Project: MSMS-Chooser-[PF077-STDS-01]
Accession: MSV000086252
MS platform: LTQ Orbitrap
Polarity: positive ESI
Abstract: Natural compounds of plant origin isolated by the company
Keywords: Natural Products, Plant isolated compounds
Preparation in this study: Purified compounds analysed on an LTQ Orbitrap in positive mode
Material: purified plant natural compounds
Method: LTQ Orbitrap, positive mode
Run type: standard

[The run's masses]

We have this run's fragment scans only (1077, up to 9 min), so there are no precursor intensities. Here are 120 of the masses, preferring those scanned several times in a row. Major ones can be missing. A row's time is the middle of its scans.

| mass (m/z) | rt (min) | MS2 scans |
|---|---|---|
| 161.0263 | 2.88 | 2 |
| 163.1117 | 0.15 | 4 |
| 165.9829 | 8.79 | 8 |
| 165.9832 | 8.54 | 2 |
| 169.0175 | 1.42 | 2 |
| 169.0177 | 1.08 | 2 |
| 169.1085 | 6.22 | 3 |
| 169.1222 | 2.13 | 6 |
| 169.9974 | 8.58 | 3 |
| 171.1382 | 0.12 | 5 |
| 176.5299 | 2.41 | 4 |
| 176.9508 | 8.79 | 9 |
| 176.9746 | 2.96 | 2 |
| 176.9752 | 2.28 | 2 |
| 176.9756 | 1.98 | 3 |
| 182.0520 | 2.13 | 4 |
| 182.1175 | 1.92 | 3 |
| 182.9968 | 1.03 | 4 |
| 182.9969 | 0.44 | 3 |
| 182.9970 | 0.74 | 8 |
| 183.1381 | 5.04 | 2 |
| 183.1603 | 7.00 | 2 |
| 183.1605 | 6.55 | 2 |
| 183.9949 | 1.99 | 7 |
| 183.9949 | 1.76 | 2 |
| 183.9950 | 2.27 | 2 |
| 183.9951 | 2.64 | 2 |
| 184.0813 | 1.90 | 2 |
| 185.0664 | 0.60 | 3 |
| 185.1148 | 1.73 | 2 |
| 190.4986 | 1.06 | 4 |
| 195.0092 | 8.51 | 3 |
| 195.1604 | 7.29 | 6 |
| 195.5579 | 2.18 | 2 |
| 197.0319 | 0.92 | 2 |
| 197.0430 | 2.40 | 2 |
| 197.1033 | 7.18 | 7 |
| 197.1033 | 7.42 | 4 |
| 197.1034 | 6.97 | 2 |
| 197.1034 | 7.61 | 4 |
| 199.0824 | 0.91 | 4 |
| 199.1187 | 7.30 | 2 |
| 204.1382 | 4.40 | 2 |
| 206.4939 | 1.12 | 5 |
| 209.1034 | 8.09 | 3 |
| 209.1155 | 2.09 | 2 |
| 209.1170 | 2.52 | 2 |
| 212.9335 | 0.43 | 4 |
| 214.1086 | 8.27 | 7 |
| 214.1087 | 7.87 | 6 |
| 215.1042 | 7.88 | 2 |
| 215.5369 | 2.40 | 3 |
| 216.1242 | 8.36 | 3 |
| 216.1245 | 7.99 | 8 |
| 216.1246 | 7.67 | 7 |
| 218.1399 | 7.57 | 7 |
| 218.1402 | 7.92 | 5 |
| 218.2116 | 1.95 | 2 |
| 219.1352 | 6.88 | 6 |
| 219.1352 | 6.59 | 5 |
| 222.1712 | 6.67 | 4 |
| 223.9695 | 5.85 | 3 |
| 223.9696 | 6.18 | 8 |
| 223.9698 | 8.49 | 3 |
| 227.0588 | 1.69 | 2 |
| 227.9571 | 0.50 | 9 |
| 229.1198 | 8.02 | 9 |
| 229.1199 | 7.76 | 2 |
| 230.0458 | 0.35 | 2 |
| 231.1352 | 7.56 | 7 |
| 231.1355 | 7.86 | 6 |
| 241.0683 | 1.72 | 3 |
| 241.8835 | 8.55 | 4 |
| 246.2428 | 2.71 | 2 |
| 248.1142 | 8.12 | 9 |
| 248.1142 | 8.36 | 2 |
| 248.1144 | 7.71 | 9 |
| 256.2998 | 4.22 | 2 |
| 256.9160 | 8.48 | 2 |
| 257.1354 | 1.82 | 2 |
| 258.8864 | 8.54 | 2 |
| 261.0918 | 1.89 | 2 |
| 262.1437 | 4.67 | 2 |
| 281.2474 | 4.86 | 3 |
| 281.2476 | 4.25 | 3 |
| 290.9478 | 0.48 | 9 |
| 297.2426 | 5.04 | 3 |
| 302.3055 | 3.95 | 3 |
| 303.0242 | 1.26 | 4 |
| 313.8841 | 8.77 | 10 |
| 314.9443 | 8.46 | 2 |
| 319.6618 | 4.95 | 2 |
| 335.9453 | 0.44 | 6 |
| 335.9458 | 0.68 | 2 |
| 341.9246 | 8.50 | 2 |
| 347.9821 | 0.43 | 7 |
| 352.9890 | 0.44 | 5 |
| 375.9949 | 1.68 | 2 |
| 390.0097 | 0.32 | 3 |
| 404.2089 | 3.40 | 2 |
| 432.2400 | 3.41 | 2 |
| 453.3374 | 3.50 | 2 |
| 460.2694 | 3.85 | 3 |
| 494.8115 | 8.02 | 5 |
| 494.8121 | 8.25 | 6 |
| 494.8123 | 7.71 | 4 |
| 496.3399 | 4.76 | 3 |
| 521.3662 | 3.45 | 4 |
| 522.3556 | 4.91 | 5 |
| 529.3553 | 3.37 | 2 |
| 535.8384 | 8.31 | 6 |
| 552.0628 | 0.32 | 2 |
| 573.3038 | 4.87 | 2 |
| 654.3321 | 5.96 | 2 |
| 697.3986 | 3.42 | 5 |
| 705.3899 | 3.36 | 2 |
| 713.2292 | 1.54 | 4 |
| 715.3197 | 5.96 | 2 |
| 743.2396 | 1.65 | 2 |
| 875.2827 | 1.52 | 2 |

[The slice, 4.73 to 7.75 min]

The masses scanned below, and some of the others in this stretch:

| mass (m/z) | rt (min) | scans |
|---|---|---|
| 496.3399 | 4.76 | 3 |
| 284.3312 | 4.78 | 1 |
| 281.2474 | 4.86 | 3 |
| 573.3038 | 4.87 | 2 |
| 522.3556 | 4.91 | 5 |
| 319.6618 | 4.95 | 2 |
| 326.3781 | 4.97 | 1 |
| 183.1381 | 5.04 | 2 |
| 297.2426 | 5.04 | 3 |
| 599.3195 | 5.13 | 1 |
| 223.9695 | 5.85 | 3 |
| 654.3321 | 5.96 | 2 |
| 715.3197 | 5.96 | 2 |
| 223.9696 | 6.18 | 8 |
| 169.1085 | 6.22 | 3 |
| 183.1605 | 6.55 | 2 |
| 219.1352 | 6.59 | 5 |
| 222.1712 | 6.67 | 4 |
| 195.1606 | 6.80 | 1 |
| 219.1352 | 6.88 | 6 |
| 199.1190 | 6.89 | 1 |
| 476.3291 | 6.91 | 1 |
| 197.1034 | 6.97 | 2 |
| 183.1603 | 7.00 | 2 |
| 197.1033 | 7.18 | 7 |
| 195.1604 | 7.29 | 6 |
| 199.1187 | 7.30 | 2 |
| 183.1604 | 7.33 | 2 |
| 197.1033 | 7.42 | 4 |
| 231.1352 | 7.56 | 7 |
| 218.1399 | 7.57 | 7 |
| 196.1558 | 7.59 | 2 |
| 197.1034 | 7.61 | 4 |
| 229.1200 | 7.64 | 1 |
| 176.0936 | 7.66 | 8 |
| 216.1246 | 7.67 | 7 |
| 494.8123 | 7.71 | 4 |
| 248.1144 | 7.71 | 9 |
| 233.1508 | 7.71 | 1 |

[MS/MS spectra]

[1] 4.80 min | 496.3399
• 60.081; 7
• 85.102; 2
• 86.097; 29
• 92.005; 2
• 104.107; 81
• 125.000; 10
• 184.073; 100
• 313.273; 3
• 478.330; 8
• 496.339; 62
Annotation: LPC 16:0, C24H50NO7P, [M+H]+; lysophosphatidylcholine by its class-specific fragments.

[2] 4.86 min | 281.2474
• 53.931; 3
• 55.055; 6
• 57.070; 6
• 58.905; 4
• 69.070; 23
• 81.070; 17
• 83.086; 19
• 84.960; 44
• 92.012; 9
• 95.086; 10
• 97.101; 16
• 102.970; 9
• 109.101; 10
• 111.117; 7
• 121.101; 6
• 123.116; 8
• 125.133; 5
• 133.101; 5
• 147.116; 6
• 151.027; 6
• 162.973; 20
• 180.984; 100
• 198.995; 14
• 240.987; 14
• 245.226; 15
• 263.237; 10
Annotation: Losses from the precursor: H2O to 263.237, 2 H2O to 245.226. Fragments with one fitting formula: 97.101 C7H13+, 95.086 C7H11+, 83.086 C6H11+, 81.070 C6H9+, 69.070 C5H9+.

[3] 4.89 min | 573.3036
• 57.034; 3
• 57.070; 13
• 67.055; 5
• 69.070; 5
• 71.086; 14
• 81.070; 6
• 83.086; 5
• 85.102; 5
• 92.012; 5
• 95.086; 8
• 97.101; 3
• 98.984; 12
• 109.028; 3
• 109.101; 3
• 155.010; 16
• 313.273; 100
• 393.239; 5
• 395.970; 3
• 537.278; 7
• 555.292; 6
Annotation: Likely the lipid LPI 16:0 (C25H49O12P, [M+H]+). Estimated probability 0.78.

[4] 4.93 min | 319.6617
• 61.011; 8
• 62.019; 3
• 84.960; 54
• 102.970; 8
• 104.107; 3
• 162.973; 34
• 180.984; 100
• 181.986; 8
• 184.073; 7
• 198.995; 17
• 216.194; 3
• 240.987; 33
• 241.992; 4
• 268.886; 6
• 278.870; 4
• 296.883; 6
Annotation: Likely inorganic or metal-containing ion. Estimated probability 0.80.

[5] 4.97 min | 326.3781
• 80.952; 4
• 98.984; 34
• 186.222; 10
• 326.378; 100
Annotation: Ion formula probably C22H48N+.

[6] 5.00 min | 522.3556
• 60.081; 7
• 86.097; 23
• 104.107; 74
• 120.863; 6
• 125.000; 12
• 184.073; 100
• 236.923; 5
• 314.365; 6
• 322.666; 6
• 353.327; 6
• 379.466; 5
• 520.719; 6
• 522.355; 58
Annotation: lysophosphatidylcholine; LPC 18:1; C26H52NO7P; [M+H]+.

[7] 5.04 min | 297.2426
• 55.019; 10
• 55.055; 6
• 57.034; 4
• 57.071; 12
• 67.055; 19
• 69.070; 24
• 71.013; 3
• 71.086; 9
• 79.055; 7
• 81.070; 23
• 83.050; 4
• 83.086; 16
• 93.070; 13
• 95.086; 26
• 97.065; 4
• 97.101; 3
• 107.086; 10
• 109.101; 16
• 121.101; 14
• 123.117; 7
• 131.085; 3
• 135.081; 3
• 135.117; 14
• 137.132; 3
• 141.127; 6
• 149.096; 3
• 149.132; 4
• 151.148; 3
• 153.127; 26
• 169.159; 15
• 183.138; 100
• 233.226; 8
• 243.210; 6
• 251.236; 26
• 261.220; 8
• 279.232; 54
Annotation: Composition C18H33O3+; not identified further. Estimated probability 1.00.

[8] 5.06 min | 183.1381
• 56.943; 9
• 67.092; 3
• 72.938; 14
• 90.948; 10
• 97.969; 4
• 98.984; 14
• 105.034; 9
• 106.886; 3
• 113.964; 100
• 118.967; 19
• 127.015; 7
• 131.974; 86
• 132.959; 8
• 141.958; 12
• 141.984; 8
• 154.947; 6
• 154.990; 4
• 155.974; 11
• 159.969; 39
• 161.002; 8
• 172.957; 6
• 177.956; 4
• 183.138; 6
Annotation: Ion formula probably C11H19O2+. This spectrum alone may not be enough to confirm it. Some main peaks are unassigned, so the spectrum may be mixed.

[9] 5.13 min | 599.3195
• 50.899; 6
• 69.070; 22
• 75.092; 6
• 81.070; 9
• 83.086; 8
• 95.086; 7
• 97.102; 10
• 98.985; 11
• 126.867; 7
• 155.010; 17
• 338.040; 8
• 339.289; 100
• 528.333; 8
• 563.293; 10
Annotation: Likely the lipid LPI 18:1 (C27H51O12P, [M+H]+). Estimated probability 0.81.

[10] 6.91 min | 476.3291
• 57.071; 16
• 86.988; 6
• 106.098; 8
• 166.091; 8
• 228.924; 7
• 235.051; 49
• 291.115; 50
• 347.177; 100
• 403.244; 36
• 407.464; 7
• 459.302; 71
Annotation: Losses from the precursor: NH3 to 459.302. [M+NH4]+ of C28H43O3P; best candidate, uncertain: bis(2,4-ditert-butylphenyl) hydrogen phosphite, CC(C)(C)c1ccc(OP(O)Oc2ccc(C(C)(C)C)cc2C(C)(C)C)c(C(C)(C)C)c1. Estimated probability 0.56.
Possible structures for C28H43O3P [M+NH4]+ (probability): bis(2,4-ditert-butylphenyl) hydrogen phosphite, CC(C)(C)c1ccc(OP(O)Oc2ccc(C(C)(C)C)cc2C(C)(C)C)c(C(C)(C)C)c1 56%; other 44%

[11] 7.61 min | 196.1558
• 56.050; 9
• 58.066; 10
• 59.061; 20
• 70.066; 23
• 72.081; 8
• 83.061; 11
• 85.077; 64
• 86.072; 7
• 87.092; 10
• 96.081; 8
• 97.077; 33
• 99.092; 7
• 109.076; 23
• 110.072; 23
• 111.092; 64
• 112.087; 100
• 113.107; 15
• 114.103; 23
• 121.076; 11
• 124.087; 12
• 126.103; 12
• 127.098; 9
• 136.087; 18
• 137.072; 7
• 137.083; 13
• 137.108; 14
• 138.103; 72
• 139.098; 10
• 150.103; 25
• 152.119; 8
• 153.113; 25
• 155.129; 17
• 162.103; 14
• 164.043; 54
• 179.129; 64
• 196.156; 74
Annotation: Composition C9H18N5+; not identified further. Estimated probability 0.98.

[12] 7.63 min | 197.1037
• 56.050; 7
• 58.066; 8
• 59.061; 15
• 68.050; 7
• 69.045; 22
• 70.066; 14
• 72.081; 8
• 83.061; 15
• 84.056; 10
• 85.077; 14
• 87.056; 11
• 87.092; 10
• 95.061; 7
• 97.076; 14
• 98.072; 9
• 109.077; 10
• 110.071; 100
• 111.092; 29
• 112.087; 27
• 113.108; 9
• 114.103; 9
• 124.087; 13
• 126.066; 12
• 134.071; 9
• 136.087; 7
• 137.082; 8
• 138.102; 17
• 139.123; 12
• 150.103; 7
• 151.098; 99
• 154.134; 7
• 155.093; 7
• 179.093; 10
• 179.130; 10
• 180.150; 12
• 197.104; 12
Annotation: Composition C8H13N4O2+; not identified further. Estimated probability 0.96.

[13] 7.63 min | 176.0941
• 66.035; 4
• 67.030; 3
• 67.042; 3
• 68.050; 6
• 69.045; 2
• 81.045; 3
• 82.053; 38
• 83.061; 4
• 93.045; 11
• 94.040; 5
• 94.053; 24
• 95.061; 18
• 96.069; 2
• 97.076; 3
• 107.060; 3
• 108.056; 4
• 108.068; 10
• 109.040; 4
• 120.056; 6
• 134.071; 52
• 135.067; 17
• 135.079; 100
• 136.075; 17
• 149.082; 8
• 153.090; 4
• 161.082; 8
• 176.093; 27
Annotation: Composition C8H10N5+; not identified further. Estimated probability 0.99.

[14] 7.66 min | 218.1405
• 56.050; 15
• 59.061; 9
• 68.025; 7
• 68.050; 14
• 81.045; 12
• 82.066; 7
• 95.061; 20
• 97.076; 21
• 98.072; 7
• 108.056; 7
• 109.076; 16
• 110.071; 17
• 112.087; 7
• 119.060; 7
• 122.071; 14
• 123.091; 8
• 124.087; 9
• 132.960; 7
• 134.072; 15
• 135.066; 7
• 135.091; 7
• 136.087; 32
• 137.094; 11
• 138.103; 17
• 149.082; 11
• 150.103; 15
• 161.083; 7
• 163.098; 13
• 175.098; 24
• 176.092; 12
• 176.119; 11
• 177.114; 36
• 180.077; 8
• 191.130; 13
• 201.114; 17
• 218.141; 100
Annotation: Ion formula probably C11H16N5+. Estimated probability 0.88.

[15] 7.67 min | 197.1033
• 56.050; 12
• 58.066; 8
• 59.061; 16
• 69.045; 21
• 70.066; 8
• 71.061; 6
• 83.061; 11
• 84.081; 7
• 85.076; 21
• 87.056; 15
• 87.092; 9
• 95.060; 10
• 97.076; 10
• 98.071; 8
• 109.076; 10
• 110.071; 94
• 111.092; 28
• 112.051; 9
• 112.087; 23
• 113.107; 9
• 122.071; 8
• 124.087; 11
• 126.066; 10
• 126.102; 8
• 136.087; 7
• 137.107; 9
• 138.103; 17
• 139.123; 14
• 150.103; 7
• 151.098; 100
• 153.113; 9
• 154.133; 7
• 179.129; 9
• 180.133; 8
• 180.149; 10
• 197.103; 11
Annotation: Composition C8H13N4O2+; not identified further. Estimated probability 0.96.

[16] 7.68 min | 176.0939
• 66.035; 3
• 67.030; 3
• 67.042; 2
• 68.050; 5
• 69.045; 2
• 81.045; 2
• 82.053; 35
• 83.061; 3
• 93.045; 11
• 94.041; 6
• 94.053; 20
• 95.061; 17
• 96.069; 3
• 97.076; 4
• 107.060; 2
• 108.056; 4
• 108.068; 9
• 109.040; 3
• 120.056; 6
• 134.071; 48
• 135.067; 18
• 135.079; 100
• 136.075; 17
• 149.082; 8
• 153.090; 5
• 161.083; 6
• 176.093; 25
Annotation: Composition C8H10N5+; not identified further. Estimated probability 0.99.

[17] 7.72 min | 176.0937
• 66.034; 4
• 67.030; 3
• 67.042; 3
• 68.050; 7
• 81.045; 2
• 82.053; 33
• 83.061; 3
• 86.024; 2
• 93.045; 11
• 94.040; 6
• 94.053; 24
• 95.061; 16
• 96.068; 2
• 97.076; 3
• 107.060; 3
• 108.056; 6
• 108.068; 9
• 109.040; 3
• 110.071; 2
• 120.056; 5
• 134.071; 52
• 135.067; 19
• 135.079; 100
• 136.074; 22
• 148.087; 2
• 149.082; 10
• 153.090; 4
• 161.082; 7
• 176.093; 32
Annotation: Composition C8H10N5+; not identified further. Estimated probability 0.99.

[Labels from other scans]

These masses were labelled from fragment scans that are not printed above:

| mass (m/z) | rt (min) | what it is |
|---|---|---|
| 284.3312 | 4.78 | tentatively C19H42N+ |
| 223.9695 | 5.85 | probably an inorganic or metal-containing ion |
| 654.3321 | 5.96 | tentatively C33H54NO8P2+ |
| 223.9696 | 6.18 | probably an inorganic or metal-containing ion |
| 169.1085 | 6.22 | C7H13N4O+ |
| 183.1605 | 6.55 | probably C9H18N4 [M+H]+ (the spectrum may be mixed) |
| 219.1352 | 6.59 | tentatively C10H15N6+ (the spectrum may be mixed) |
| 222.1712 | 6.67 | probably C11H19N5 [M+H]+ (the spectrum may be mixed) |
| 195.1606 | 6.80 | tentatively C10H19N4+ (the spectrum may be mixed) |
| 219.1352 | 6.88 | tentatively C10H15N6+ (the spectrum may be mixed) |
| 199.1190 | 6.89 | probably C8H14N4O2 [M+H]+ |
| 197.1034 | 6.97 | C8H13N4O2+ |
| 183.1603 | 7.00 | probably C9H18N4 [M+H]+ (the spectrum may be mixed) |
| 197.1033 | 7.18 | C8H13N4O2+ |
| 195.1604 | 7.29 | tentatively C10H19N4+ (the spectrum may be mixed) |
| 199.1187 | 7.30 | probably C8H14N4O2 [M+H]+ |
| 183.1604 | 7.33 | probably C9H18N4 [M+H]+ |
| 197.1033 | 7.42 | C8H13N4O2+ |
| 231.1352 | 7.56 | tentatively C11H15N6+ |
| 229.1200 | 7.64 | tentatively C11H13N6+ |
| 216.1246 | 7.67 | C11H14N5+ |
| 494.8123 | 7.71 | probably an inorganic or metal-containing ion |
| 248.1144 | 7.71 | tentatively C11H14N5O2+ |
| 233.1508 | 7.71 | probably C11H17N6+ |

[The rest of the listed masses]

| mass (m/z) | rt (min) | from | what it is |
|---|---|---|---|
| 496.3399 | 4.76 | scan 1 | LPC 16:0, C24H50NO7P [M+H]+ |
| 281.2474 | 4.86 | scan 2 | unassigned |
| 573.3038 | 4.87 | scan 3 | likely LPI 16:0, C25H49O12P [M+H]+ |
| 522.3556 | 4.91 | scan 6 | LPC 18:1, C26H52NO7P [M+H]+ |
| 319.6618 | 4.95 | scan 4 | probably an inorganic or metal-containing ion |
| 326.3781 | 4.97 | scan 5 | tentatively C22H48N+ |
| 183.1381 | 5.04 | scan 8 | tentatively C11H19O2+ (the spectrum may be mixed) |
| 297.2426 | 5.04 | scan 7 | C18H33O3+ |
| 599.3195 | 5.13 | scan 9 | likely LPI 18:1, C27H51O12P [M+H]+ |
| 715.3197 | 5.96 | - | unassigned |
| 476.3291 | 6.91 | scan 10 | tentatively bis(2,4-ditert-butylphenyl) hydrogen phosphite, C28H43O3P [M+NH4]+, usually a lab contaminant |
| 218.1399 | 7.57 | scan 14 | tentatively C11H16N5+ |
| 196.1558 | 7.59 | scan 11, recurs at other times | C9H18N5+ (perhaps background, or a peak's tail) |
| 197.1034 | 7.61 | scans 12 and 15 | C8H13N4O2+ |
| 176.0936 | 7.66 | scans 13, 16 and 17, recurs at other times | C8H10N5+ (perhaps background, or a peak's tail) |